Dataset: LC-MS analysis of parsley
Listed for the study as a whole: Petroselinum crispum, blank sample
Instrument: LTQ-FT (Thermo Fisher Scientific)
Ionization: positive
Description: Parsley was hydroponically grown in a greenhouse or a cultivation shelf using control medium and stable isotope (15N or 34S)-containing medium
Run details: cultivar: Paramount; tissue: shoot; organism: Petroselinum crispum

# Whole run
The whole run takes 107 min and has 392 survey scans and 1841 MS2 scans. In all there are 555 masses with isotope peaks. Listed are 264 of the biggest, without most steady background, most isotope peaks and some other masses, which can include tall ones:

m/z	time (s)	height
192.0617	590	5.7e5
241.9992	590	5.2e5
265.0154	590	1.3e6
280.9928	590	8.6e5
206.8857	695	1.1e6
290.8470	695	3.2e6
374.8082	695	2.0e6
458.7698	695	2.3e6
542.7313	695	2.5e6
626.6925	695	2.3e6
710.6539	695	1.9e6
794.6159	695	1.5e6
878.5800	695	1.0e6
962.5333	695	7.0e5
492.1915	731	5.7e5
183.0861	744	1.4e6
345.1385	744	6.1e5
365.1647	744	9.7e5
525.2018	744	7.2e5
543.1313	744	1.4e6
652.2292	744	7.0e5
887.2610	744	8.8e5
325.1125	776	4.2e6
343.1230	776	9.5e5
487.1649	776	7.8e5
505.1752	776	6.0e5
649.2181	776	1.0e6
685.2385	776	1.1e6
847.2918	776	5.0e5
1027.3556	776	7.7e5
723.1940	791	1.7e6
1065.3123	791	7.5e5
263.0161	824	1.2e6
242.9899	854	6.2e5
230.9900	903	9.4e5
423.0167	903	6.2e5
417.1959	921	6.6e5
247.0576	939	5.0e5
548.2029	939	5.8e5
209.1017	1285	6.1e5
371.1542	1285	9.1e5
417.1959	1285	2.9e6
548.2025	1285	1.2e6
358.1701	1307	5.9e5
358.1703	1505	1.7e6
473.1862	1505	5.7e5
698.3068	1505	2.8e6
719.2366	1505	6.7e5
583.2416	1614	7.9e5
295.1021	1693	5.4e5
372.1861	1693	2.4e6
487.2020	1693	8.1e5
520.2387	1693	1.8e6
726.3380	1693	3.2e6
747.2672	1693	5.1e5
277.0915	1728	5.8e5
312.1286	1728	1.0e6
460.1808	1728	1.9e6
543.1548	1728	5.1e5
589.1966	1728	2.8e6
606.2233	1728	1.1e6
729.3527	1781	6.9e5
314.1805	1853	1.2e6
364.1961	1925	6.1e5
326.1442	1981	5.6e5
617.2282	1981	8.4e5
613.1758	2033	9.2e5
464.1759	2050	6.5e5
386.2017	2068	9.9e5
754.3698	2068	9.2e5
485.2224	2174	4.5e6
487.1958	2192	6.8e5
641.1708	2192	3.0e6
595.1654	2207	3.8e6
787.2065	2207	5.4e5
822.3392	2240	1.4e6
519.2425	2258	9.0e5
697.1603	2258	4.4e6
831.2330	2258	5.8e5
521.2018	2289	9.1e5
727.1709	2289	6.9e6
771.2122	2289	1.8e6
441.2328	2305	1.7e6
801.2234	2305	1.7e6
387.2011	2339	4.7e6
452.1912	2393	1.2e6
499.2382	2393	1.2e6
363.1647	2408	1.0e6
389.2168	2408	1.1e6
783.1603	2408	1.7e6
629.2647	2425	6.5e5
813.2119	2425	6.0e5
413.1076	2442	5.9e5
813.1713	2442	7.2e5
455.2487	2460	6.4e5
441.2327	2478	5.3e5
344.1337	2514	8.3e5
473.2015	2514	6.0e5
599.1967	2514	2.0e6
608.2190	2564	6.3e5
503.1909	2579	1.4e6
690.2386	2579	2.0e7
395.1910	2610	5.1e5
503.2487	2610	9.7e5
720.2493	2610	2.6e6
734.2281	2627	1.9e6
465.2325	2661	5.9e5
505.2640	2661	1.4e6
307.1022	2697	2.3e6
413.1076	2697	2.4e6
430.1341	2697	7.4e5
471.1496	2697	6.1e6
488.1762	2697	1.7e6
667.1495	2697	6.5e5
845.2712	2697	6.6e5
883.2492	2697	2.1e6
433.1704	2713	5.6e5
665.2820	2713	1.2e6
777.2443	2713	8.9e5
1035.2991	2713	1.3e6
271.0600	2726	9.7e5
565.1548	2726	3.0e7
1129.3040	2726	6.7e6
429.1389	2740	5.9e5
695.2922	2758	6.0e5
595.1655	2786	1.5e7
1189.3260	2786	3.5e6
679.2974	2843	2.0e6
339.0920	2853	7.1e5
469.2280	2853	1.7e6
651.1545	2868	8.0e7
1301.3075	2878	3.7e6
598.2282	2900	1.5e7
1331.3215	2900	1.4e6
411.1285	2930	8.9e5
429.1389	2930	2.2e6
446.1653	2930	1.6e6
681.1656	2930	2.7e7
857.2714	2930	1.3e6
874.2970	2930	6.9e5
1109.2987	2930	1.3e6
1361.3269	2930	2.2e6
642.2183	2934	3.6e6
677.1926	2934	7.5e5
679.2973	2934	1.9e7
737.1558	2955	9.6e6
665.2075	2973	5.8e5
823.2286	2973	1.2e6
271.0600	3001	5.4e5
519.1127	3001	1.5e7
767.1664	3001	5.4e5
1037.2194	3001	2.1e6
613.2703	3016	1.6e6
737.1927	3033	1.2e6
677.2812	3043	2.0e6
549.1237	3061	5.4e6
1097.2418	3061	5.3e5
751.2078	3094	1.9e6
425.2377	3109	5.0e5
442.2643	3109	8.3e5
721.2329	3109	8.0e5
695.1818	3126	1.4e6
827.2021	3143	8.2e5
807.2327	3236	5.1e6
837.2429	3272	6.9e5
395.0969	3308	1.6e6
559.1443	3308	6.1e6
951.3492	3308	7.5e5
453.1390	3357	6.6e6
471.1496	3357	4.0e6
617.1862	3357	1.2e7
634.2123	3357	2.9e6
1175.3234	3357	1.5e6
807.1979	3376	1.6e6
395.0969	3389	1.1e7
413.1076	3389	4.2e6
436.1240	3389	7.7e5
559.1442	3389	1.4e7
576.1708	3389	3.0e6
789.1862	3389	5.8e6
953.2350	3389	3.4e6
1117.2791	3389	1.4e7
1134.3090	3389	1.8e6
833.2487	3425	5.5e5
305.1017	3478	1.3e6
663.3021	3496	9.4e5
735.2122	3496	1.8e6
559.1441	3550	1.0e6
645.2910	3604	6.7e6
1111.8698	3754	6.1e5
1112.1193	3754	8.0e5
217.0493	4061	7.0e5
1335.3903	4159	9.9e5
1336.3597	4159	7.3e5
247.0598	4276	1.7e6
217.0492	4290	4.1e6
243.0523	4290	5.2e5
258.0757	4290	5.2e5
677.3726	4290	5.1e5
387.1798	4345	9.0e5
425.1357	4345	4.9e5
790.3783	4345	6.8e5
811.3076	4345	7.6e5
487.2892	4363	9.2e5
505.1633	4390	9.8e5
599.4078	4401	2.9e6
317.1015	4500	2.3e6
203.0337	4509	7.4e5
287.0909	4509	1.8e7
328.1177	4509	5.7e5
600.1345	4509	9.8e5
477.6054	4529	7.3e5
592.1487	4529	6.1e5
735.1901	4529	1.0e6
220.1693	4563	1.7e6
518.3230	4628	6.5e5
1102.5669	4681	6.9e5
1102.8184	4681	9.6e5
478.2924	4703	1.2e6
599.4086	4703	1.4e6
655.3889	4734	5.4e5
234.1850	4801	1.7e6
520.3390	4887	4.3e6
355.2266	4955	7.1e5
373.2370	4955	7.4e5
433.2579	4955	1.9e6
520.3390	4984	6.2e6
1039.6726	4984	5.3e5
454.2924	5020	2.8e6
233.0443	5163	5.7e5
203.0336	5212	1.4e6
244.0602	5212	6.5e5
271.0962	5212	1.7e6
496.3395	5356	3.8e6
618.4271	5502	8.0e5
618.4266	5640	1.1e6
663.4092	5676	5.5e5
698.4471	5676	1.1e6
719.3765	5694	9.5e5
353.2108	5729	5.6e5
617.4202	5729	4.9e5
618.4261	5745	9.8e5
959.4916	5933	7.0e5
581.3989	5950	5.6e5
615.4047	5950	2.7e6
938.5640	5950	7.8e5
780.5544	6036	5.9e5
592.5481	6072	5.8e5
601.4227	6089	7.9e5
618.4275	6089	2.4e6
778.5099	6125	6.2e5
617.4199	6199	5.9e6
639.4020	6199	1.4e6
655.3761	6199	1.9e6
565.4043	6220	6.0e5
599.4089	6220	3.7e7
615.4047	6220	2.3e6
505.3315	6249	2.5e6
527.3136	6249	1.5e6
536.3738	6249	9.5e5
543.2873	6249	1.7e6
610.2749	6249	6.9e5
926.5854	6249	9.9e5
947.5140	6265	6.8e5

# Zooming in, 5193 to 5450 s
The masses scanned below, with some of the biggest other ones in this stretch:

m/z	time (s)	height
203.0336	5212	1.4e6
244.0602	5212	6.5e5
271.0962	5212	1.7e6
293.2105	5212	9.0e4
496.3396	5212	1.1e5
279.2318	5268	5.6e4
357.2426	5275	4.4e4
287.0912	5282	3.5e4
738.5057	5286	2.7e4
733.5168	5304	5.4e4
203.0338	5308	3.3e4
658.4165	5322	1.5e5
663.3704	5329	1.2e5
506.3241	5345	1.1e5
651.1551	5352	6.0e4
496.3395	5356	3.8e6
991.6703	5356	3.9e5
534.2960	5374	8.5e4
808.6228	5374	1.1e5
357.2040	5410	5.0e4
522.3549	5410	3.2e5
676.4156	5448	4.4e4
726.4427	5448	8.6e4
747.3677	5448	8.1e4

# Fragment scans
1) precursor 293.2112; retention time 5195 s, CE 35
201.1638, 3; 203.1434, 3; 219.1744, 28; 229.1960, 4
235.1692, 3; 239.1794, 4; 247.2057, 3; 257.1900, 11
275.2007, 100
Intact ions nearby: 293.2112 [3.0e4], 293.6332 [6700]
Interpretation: Composition C18H29O3+; not identified further.
Peaks:
275.2007 C18H27O2+ loss of H2O
257.1900 C18H25O+ loss of 2 H2O
229.1960 C17H25+ loss of CH2O2 + H2O
219.1744 C15H23O+ loss of C3H6O2

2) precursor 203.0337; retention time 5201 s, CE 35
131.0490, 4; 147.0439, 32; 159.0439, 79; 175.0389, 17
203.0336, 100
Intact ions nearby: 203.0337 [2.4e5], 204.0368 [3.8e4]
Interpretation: Composition C11H7O4+; not identified further. Likely class: Coumarins and derivatives.
Peaks:
203.0336 C11H7O4+ precursor
175.0389 C10H7O3+ loss of CO
159.0439 C10H7O2+ loss of CO2
147.0439 C9H7O2+ loss of C2O2
131.0490 C9H7O+ loss of C2O3

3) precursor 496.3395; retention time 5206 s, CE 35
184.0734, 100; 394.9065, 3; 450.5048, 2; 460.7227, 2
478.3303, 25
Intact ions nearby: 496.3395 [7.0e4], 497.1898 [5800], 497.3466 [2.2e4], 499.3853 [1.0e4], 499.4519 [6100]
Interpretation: Composition C24H51NO7P+; not identified further. Likely class: Glycerophospholipids.
Peaks:
478.3303 C24H49NO6P+ loss of H2O
184.0734 C5H15NO4P+

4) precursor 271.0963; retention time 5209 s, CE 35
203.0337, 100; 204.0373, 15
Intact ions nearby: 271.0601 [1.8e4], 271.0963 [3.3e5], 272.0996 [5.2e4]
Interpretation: Composition C16H15O4+; not identified further. Likely class: Coumarins and derivatives.
Peaks:
203.0337 C11H7O4+ loss of C5H8
Candidates for C16H14O4 [M+H]+, with the chance of each:
Imperatorin, CC(C)=CCOc1c2occc2cc2ccc(=O)oc12, p=0.19
isoimperatorin, CC(C)=CCOc1c2ccoc2cc2oc(=O)ccc12, p=0.11
other, p=0.70

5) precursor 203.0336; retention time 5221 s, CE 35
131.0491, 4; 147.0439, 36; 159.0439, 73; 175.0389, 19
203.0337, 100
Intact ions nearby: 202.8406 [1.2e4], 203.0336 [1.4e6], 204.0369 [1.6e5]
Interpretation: Comes out with scan 4, which has this ion among its fragments, so it may be a piece broken off in the ion source. Without that clue: Likely formula C11H6O4 ([M+H]+, ion C11H7O4+). Likely class: Coumarins and derivatives.
Peaks:
203.0337 C11H7O4+ precursor
175.0389 C10H7O3+ loss of CO
159.0439 C10H7O2+ loss of CO2
147.0439 C9H7O2+ loss of C2O2
131.0491 C9H7O+ loss of C2O3
Candidates for C11H6O4 [M+H]+, with the chance of each:
Bergaptol, O=c1ccc2c(O)c3ccoc3cc2o1, p=0.10
Isobergaptol, O=c1ccc2c(O)cc3occc3c2o1, p=0.09
O=c1ccc2cc3c(cc2o1)OC1OC31, p=0.07
Heratomol, O=c1ccc2cc(O)c3occc3c2o1, p=0.03
other, p=0.71

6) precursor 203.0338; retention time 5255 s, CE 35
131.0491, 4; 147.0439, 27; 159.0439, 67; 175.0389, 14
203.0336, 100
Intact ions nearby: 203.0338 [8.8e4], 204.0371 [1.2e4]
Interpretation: This mass peaks at the same time as that of scan 4, which has this ion among its fragments, so it may be a piece broken off in the ion source. Without that clue: Composition C11H7O4+; not identified further. Likely class: Coumarins and derivatives.
Peaks:
203.0336 C11H7O4+ precursor
175.0389 C10H7O3+ loss of CO
159.0439 C10H7O2+ loss of CO2
147.0439 C9H7O2+ loss of C2O2
131.0491 C9H7O+ loss of C2O3

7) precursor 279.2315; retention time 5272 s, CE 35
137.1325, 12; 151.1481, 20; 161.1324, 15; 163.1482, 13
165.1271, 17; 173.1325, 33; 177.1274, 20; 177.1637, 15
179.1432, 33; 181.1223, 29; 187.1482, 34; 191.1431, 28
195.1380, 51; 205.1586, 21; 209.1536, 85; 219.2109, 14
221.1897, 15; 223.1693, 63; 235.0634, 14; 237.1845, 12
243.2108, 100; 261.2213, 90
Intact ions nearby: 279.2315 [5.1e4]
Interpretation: Level 3: C18H30O2 | [M+H]+ | FA 18:3 or isomer. Compound class: fatty acid.
Peaks:
261.2213 C18H29O+ loss of H2O
243.2108 C18H27+ loss of 2 H2O
237.1845 C15H25O2+ loss of C3H6
223.1693 C14H23O2+ loss of C4H8
219.2109 C16H27+ loss of C2H4O2
209.1536 C13H21O2+ loss of C5H10
205.1586 C14H21O+ loss of C4H10O
195.1380 C12H19O2+ loss of C6H12
191.1431 C13H19O+ loss of C5H12O
181.1223 C11H17O2+ loss of C7H14
179.1432 C12H19O+ loss of C6H12O
177.1637 C13H21+ loss of C5H10O2
177.1274 C12H17O+ loss of C6H14O
165.1271 C11H17O+ loss of C7H14O
163.1482 C12H19+ loss of C6H12O2
161.1324 C12H17+ loss of C6H14O2
151.1481 C11H19+ loss of C7H12O2
137.1325 C10H17+ loss of C8H14O2

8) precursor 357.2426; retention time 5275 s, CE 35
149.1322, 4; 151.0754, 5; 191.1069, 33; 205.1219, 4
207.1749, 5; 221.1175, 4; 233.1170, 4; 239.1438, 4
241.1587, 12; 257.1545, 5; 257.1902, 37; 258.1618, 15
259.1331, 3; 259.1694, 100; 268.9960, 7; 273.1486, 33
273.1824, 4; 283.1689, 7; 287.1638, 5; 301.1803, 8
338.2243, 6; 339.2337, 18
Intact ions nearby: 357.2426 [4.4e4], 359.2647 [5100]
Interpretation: Composition C23H33O3+; not identified further.
Peaks:
301.1803 C19H25O3+ loss of C4H8
287.1638 C18H23O3+ loss of C5H10
283.1689 C19H23O2+ loss of C4H10O
273.1486 C17H21O3+ loss of C6H12
259.1694 C17H23O2+ loss of C6H10O
258.1618 C17H22O2+•
257.1902 C18H25O+ loss of C5H8O2
257.1545 C17H21O2+ loss of C6H12O
241.1587 C17H21O+ loss of C6H12O2
239.1438 C17H19O+ loss of C6H14O2
233.1170 C14H17O3+ loss of C9H16
221.1175 C13H17O3+ loss of C10H16
207.1749 C14H23O+ loss of C9H10O2
205.1219 C13H17O2+ loss of C10H16O
191.1069 C12H15O2+ loss of C11H18O
151.0754 C9H11O2+

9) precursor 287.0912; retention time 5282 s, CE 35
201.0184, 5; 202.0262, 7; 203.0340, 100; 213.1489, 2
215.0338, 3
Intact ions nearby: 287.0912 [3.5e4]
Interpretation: Likely formula C16H14O5 ([M+H]+, ion C16H15O5+).
Peaks:
203.0340 C11H7O4+ loss of C5H8O
Candidates for C16H14O5 [M+H]+, with the chance of each:
Pabulenol, C=C(C)C(O)COc1c2ccoc2cc2oc(=O)ccc12, p=0.09
Oxypeucedanin, CC1(C)OC1COc1c2ccoc2cc2oc(=O)ccc12, p=0.09
other, p=0.82

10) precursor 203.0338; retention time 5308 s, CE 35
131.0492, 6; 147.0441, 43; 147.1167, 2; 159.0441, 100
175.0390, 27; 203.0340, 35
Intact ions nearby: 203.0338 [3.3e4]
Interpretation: Likely formula C11H6O4 ([M+H]+, ion C11H7O4+). Likely class: Coumarins and derivatives.
Peaks:
203.0340 C11H7O4+ precursor
175.0390 C10H7O3+ loss of CO
159.0441 C10H7O2+ loss of CO2
147.0441 C9H7O2+ loss of C2O2
131.0492 C9H7O+ loss of C2O3
Candidates for C11H6O4 [M+H]+, with the chance of each:
Bergaptol, O=c1ccc2c(O)c3ccoc3cc2o1, p=0.10
Isobergaptol, O=c1ccc2c(O)cc3occc3c2o1, p=0.09
O=c1ccc2cc3c(cc2o1)OC1OC31, p=0.07
Heratomol, O=c1ccc2cc(O)c3occc3c2o1, p=0.03
other, p=0.71

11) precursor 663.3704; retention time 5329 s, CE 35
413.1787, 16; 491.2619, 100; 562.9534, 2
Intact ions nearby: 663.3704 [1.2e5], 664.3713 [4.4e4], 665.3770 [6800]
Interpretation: Tentative formulas, best first: C34H56NaO11+ 0.34.

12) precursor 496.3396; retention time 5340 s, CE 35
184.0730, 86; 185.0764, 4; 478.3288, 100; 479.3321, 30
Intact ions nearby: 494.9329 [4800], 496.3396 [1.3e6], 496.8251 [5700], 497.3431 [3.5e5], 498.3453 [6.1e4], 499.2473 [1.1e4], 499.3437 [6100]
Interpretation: Composition C24H51NO7P+; not identified further. Likely class: Glycerophospholipids.
Peaks:
478.3288 C24H49NO6P+ loss of H2O
184.0730 C5H15NO4P+

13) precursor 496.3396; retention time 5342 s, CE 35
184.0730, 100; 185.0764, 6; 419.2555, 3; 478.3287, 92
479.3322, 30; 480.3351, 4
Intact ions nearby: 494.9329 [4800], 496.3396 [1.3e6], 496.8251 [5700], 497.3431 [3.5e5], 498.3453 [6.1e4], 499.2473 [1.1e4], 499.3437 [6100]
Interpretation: Composition C24H51NO7P+; not identified further. Likely class: Glycerophospholipids.
Peaks:
478.3287 C24H49NO6P+ loss of H2O
184.0730 C5H15NO4P+

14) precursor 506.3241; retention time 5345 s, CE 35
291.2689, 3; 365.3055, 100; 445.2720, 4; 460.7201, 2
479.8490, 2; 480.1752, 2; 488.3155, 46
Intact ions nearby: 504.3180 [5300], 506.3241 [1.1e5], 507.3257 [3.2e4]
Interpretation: Level 3: LPE 20:2 | C25H48NO7P | [M+H]+.
Peaks:
488.3155 C25H47NO6P+ loss of H2O
365.3055 C23H41O3+ loss of C2H8NO4P

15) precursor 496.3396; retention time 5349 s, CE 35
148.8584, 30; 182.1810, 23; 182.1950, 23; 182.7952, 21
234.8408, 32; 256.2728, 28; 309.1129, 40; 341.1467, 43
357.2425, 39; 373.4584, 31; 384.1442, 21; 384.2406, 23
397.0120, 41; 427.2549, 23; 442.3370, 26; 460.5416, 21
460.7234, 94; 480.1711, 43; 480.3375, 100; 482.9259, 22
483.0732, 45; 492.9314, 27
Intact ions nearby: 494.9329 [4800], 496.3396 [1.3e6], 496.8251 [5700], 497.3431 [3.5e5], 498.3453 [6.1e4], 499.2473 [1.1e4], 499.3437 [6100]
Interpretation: Ion formula probably C24H51NO7P+. Some main peaks are unassigned, so the spectrum may be mixed.

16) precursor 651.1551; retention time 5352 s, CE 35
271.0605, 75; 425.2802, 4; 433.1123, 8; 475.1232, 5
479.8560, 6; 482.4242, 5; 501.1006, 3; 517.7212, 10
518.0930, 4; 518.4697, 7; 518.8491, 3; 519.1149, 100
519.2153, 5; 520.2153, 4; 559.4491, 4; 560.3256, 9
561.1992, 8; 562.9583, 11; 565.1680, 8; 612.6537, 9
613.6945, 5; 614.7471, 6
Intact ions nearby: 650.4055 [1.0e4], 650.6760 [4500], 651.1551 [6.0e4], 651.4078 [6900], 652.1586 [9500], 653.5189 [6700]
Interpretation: Ion formula probably C29H31O17+. The call may need more than this one scan.
Peaks:
519.1149 C24H23O13+ loss of C5H8O4
475.1232 C23H23O11+ loss of C6H8O6
433.1123 C21H21O10+
271.0605 C15H11O5+

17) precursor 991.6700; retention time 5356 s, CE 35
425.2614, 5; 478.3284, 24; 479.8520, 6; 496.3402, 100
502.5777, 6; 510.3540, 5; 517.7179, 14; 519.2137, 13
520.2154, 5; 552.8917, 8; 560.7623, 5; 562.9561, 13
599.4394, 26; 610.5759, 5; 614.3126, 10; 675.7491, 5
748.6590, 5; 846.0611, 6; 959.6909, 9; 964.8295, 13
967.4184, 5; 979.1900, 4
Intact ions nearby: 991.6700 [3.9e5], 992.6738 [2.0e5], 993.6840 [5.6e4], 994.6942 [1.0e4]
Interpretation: A weak lead: LPC 16:0, C24H50NO7P, [2M+H]+. This ion alone may not settle the call.
Peaks:
748.6590 C43H91NO6P+
675.7491 C46H95N2+
610.5759 C38H76NO4+
478.3284 C24H49NO6P+

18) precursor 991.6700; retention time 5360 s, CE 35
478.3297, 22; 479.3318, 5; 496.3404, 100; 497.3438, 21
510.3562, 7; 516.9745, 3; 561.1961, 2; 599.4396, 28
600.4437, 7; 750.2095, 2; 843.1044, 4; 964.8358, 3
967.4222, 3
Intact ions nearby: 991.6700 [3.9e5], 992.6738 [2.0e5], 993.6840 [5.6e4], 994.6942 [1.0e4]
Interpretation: Ion formula probably C48H101N2O14P2+.
Peaks:
599.4396 C29H64N2O8P+

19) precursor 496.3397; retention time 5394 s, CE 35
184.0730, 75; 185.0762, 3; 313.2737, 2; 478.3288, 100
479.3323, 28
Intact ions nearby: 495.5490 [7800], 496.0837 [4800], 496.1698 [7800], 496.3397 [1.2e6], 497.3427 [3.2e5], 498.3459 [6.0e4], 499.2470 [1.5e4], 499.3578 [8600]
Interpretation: This mass peaks at the same time as that of scan 17, and the two masses fit one molecule, C24H50NO7P, as [2M+H]+ there and [M+H]+ here. That would make the ion C24H51NO7P+.
Peaks:
478.3288 C24H49NO6P+ loss of H2O
184.0730 C5H15NO4P+

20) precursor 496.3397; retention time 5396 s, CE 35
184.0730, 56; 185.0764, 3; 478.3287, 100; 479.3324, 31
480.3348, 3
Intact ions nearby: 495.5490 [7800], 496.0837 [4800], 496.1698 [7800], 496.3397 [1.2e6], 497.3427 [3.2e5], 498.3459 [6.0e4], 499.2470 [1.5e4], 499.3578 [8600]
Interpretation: This mass peaks at the same time as that of scan 17, and together they fit one molecule, C24H50NO7P, as [2M+H]+ there and [M+H]+ here. The ion is then C24H51NO7P+.
Peaks:
478.3287 C24H49NO6P+ loss of H2O
184.0730 C5H15NO4P+

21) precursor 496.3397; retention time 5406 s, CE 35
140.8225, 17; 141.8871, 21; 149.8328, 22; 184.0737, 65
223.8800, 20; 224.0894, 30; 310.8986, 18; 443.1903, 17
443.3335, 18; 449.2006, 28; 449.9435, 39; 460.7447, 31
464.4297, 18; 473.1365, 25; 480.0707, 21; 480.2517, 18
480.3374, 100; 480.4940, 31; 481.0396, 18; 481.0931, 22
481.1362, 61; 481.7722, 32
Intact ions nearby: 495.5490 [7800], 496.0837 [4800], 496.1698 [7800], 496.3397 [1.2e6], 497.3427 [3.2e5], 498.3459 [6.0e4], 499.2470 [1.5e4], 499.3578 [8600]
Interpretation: This mass peaks at the same time as that of scan 17, and together they fit one molecule, C24H50NO7P, as [2M+H]+ there and [M+H]+ here. So this ion is probably C24H51NO7P+.

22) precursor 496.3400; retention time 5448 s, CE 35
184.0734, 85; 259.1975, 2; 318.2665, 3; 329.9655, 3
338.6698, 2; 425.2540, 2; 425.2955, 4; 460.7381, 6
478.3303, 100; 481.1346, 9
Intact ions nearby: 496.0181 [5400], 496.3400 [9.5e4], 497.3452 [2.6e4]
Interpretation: This mass peaks at the same time as that of scan 17, and the two masses fit one molecule, C24H50NO7P, as [2M+H]+ there and [M+H]+ here. That would make the ion C24H51NO7P+.
Peaks:
478.3303 C24H49NO6P+ loss of H2O
184.0734 C5H15NO4P+

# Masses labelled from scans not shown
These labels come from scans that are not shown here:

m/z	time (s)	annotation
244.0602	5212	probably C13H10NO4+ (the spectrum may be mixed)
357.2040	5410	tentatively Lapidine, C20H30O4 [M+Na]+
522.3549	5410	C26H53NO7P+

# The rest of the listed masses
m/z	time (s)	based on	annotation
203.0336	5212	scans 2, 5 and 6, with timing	C11H7O4+, probably an in-source fragment of the molecule that gives 271.0962 (C16H15O4+)
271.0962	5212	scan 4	C16H15O4+
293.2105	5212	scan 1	C18H29O3+
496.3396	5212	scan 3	C24H51NO7P+
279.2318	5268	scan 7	tentatively FA 18:3 or an isomer, C18H30O2 [M+H]+
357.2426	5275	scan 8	C23H33O3+
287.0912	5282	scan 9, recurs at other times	probably C16H14O5 [M+H]+ (perhaps background, or a peak's tail)
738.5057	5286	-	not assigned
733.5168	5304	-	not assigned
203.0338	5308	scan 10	probably C11H6O4 [M+H]+
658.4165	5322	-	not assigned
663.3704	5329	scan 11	not assigned
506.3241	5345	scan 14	LPE 20:2, C25H48NO7P [M+H]+
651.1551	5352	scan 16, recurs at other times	tentatively C29H31O17+ (perhaps background, or a peak's tail)
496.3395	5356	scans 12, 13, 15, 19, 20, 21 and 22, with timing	probably [M+H]+ of the molecule that gives 991.6703 (tentatively LPC 16:0)
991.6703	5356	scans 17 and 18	tentatively LPC 16:0, C24H50NO7P [2M+H]+
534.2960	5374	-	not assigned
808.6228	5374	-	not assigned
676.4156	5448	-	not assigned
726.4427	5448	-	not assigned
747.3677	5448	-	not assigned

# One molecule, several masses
- At 5356 s, 2 masses probably come from one molecule, tentatively LPC 16:0 (C24H50NO7P): 991.6703 [2M+H]+ and 496.3395 [M+H]+.